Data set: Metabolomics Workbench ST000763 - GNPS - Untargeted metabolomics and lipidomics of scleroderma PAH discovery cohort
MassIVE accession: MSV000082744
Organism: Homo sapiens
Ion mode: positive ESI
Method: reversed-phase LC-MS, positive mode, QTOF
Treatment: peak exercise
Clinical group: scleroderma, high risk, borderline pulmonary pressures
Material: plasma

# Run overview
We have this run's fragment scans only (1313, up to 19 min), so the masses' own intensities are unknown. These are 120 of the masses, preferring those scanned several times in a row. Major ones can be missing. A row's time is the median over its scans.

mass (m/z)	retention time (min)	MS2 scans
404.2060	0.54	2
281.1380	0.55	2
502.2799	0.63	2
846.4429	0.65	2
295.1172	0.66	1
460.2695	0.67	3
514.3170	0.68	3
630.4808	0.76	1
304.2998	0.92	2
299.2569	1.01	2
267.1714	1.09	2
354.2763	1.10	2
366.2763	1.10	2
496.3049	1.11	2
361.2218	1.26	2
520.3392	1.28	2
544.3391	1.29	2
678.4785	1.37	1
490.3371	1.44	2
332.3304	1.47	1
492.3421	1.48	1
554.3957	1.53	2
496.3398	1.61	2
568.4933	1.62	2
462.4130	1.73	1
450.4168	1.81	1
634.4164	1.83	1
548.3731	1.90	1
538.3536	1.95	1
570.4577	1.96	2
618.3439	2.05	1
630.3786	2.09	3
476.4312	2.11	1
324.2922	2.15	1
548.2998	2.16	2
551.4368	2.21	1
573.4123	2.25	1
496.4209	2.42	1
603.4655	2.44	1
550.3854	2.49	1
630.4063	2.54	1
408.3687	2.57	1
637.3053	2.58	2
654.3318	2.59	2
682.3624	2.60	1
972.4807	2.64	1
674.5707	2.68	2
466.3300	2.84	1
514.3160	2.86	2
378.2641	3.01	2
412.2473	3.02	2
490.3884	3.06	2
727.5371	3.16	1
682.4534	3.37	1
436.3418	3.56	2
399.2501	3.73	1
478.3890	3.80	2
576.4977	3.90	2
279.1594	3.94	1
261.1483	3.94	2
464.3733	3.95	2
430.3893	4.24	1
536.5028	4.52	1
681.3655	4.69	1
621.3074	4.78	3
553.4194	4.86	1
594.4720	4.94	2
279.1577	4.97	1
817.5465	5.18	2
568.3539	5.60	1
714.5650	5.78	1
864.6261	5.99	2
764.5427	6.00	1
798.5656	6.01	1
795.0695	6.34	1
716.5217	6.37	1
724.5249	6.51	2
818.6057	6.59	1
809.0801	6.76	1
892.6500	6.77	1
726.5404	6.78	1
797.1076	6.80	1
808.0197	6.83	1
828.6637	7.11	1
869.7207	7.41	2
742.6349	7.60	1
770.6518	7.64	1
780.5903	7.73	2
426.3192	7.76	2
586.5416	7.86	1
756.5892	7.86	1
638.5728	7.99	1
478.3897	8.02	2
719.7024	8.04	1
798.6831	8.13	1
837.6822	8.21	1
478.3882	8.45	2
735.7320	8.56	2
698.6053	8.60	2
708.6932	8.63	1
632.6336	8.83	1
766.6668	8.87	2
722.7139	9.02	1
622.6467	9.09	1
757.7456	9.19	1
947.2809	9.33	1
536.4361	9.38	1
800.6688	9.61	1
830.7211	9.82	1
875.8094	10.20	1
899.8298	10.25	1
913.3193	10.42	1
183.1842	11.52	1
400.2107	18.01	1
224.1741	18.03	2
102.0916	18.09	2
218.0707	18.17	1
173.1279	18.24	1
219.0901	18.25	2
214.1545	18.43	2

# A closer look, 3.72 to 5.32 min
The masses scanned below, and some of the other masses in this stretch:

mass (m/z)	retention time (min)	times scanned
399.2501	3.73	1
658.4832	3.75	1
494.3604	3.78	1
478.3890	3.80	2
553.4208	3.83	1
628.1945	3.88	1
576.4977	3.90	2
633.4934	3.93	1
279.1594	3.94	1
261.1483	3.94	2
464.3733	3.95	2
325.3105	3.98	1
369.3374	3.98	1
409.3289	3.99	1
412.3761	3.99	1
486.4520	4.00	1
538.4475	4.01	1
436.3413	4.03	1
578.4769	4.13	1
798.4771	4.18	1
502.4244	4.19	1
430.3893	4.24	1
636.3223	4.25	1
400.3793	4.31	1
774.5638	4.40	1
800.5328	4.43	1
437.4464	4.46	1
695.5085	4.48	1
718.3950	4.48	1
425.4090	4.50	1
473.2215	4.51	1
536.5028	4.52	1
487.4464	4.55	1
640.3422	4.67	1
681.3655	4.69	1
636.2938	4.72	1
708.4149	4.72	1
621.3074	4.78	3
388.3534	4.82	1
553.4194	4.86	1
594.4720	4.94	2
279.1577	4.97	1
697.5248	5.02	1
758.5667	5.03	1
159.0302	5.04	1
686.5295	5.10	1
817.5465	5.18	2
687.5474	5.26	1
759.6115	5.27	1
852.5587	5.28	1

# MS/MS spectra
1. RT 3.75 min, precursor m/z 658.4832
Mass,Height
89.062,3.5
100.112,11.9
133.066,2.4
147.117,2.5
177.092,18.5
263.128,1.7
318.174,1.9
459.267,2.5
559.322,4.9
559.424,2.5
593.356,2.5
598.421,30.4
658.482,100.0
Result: Low-mass fragments fit 147.117 C11H15+, 100.112 C6H14N+.

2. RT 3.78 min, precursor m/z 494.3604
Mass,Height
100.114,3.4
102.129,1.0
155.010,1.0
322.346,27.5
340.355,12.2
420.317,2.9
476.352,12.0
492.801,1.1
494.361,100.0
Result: Lipid LPE O-20:1 (C25H52NO6P, [M+H]+); chains and positions are not fixed. (p = 0.91).
Assigned peaks:
  m/z 494.361 C25H53NO6P+ precursor
  m/z 476.352 C25H51NO5P+ (H2O lost)
  m/z 322.346 C22H44N+

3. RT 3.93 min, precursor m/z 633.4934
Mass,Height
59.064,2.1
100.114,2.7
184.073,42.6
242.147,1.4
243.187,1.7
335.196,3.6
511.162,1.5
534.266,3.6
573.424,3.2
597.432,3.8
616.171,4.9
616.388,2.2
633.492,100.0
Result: Level 3: SM 29:1;O2 | C34H69N2O6P | [M+H]+.
Assigned peaks:
  m/z 633.492 C34H70N2O6P+ precursor
  m/z 184.073 C5H15NO4P+

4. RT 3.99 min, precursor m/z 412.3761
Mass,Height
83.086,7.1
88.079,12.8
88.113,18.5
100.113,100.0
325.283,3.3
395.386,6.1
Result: Low-mass fragments fit 100.113 C6H14N+, 83.086 C6H11+. Candidate ion formulas, none certain: C25H50NO3+, score 0.25.

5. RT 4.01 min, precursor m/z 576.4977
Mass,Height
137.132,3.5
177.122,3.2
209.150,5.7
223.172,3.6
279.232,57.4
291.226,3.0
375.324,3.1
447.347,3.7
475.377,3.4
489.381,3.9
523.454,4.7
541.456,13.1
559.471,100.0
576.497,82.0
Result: Ion C36H66NO4+, likely [M+NH4]+ of C36H62O4; structure open. (p = 0.96).
Assigned peaks:
  m/z 576.497 C36H66NO4+ precursor
  m/z 559.471 C36H63O4+ (NH3 lost)
  m/z 523.454 C36H59O2+ (2 H2O + NH3 lost)
  m/z 279.232 C18H31O2+

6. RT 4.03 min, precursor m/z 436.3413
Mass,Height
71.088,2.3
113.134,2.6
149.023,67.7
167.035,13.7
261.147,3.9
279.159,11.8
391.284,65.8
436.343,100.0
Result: Ion C26H46NO4+, likely [M+NH4]+ of C26H42O4; structure open. (p = 0.94). Class: Benzene and substituted derivatives.
Assigned peaks:
  m/z 436.343 C26H46NO4+ precursor
  m/z 391.284 C24H39O4+ (C2H7N lost)
  m/z 279.159 C16H23O4+
  m/z 167.035 C8H7O4+
  m/z 149.023 C8H5O3+

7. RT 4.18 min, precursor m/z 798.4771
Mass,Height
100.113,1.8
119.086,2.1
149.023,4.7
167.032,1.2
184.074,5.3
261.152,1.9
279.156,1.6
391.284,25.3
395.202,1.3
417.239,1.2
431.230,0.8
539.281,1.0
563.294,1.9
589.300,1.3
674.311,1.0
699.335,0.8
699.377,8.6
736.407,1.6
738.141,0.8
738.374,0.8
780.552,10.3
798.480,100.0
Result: Low-mass fragments fit 119.086 C9H11+, 100.113 C6H14N+.

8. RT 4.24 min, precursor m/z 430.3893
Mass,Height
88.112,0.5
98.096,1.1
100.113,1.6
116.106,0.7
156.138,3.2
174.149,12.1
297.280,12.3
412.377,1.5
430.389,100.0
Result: Ion C25H52NO4+, likely [M+H]+ of C25H51NO4; structure open. (p = 0.98).
Possible structures for C25H51NO4 [M+H]+ (probability):
  17% CCCCCCCCCCCCCCCC(=O)OC(C)CN(CC(C)O)CC(C)O (in silico)
  83% other
Assigned peaks:
  m/z 430.389 C25H52NO4+ precursor
  m/z 412.377 C25H50NO3+ (H2O lost)
  m/z 297.280 C19H37O2+
  m/z 174.149 C9H20NO2+
  m/z 156.138 C9H18NO+
  m/z 116.106 C6H14NO+
  m/z 100.113 C6H14N+
  m/z 98.096 C6H12N+
  m/z 88.112 C5H14N+

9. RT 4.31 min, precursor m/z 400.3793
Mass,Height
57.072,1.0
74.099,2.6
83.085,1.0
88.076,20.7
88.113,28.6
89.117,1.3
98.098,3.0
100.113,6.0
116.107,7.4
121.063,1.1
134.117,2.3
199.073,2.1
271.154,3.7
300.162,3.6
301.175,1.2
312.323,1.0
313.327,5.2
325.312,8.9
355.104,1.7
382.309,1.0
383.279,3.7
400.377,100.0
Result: Ion C24H50NO3+, likely [M+H]+ of C24H49NO3; structure open. (p = 0.94).
Possible structures for C24H49NO3 [M+H]+ (probability):
  10% N,N-bis(3-hydroxypropyl)octadecanamide, CCCCCCCCCCCCCCCCCC(=O)N(CCCO)CCCO
  4% N,N-bis(2-hydroxypropyl)octadecanamide, CCCCCCCCCCCCCCCCCC(=O)N(CC(C)O)CC(C)O
  86% other
Assigned peaks:
  m/z 400.377 C24H50NO3+ precursor
  m/z 325.312 C21H41O2+ (C3H9NO lost)
  m/z 134.117 C6H16NO2+
  m/z 116.107 C6H14NO+
  m/z 100.113 C6H14N+
  m/z 98.098 C6H12N+
  m/z 88.113 C5H14N+
  m/z 88.076 C4H10NO+

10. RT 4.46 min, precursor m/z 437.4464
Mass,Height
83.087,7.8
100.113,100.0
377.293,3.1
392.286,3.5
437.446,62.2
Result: Ion C28H57N2O+, likely [M+H]+ of C28H56N2O; structure open. (p = 0.96).
Assigned peaks:
  m/z 437.446 C28H57N2O+ precursor
  m/z 100.113 C6H14N+
  m/z 83.087 C6H11+

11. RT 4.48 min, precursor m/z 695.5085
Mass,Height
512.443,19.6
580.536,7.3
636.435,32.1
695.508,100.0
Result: Lipid SM 32:2;O2 (C37H73N2O6P, [M+Na]+); chains and positions are not fixed. (p = 0.96).
Assigned peaks:
  m/z 695.508 C37H73N2NaO6P+ precursor
  m/z 636.435 C34H64NNaO6P+ (C3H9N lost)
  m/z 512.443 C32H59NNaO2+

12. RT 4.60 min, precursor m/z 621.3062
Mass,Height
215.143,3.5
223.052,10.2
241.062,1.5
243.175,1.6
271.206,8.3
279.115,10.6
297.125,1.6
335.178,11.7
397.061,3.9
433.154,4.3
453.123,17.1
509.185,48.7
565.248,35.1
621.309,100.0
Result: Ion C33H51O7P2+, likely [M+H]+ of C33H50O7P2; structure open. (p = 0.95). Class: Benzene and substituted derivatives.
Assigned peaks:
  m/z 621.309 C33H51O7P2+ precursor
  m/z 565.248 C29H43O7P2+ (C4H8 lost)
  m/z 509.185 C25H35O7P2+
  m/z 453.123 C21H27O7P2+
  m/z 433.154 C19H31O7P2+
  m/z 397.061 C17H19O7P2+
  m/z 335.178 C19H28O3P+
  m/z 279.115 C15H20O3P+
  m/z 271.206 C19H27O+
  m/z 223.052 C11H12O3P+
  m/z 215.143 C15H19O+

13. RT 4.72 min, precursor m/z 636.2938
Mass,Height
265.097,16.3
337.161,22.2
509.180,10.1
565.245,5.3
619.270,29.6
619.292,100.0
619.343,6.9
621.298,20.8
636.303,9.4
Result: Precursor loses NH3 to 619.270. Candidate ion formulas, none certain: C31H46N3O9S+, score 0.34.

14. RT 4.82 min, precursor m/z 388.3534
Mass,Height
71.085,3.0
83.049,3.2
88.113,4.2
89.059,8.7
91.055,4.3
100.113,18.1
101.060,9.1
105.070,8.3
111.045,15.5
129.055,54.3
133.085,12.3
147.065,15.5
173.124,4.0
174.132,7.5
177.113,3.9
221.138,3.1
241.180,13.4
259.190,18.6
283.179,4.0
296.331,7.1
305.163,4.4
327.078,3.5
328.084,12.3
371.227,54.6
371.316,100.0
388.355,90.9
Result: Low-mass fragments fit 111.045 C6H7O2+, 105.070 C8H9+, 101.060 C5H9O2+, 100.113 C6H14N+, 89.059 C4H9O2+.

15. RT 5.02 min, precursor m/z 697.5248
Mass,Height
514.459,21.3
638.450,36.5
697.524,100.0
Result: Lipid SM 32:1;O2 (C37H75N2O6P, [M+Na]+); chains and positions are not fixed. (p = 0.96).
Assigned peaks:
  m/z 697.524 C37H75N2NaO6P+ precursor
  m/z 638.450 C34H66NNaO6P+ (C3H9N lost)
  m/z 514.459 C32H61NNaO2+

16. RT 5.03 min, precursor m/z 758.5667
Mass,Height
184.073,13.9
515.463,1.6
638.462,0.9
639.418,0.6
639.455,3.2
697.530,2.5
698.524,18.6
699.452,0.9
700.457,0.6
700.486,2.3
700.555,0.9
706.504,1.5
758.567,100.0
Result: Level 3: PC 34:2 | C42H80NO8P | [M+H]+. Sum composition; the individual chains are not resolved.
Assigned peaks:
  m/z 758.567 C42H81NO8P+ precursor
  m/z 698.524 C40H75O7P+•
  m/z 184.073 C5H15NO4P+

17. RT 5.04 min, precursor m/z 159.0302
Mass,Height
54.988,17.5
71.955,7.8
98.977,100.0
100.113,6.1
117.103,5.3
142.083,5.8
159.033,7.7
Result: Likely inorganic or metal-containing ion. (p = 0.80)

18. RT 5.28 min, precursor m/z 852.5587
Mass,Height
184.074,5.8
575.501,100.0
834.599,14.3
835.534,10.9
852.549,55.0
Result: Level 3: PI 34:2 | C43H79O13P | [M+NH4]+.
Assigned peaks:
  m/z 835.534 C43H80O13P+ (NH3 lost)
  m/z 575.501 C37H67O4+

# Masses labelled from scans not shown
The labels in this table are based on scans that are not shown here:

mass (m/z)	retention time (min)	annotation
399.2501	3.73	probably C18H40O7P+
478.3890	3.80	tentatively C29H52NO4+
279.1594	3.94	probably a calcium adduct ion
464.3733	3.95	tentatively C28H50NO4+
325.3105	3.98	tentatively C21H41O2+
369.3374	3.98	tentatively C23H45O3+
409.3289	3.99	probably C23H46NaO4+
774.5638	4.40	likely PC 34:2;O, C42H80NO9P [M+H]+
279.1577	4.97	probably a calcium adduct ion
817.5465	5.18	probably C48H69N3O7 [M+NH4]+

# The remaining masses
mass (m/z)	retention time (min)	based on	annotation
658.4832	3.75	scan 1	unassigned
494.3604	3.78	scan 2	LPE O-20:1, C25H52NO6P [M+H]+
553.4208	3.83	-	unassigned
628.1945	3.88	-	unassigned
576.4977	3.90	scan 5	probably C36H62O4 [M+NH4]+
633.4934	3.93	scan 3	SM 29:1;O2, C34H69N2O6P [M+H]+
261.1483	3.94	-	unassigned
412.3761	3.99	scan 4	unassigned
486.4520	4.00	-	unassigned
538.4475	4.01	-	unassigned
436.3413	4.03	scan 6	probably C26H42O4 [M+NH4]+
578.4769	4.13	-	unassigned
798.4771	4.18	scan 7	unassigned
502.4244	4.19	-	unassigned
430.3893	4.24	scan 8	probably C25H51NO4 [M+H]+
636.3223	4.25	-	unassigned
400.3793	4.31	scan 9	probably C24H49NO3 [M+H]+
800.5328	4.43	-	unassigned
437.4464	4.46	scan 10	probably C28H56N2O [M+H]+
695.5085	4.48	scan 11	SM 32:2;O2, C37H73N2O6P [M+Na]+
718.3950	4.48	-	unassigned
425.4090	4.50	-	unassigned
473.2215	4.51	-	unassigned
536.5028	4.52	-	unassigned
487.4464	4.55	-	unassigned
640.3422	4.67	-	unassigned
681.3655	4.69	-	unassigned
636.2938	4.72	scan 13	unassigned
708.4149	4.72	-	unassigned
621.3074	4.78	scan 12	probably C33H50O7P2 [M+H]+
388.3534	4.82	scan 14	unassigned
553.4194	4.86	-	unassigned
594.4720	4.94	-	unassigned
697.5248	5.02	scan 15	SM 32:1;O2, C37H75N2O6P [M+Na]+
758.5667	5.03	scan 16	PC 34:2, C42H80NO8P [M+H]+
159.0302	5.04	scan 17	probably an inorganic or metal-containing ion
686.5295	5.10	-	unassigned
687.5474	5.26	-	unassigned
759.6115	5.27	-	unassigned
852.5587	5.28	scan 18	PI 34:2, C43H79O13P [M+NH4]+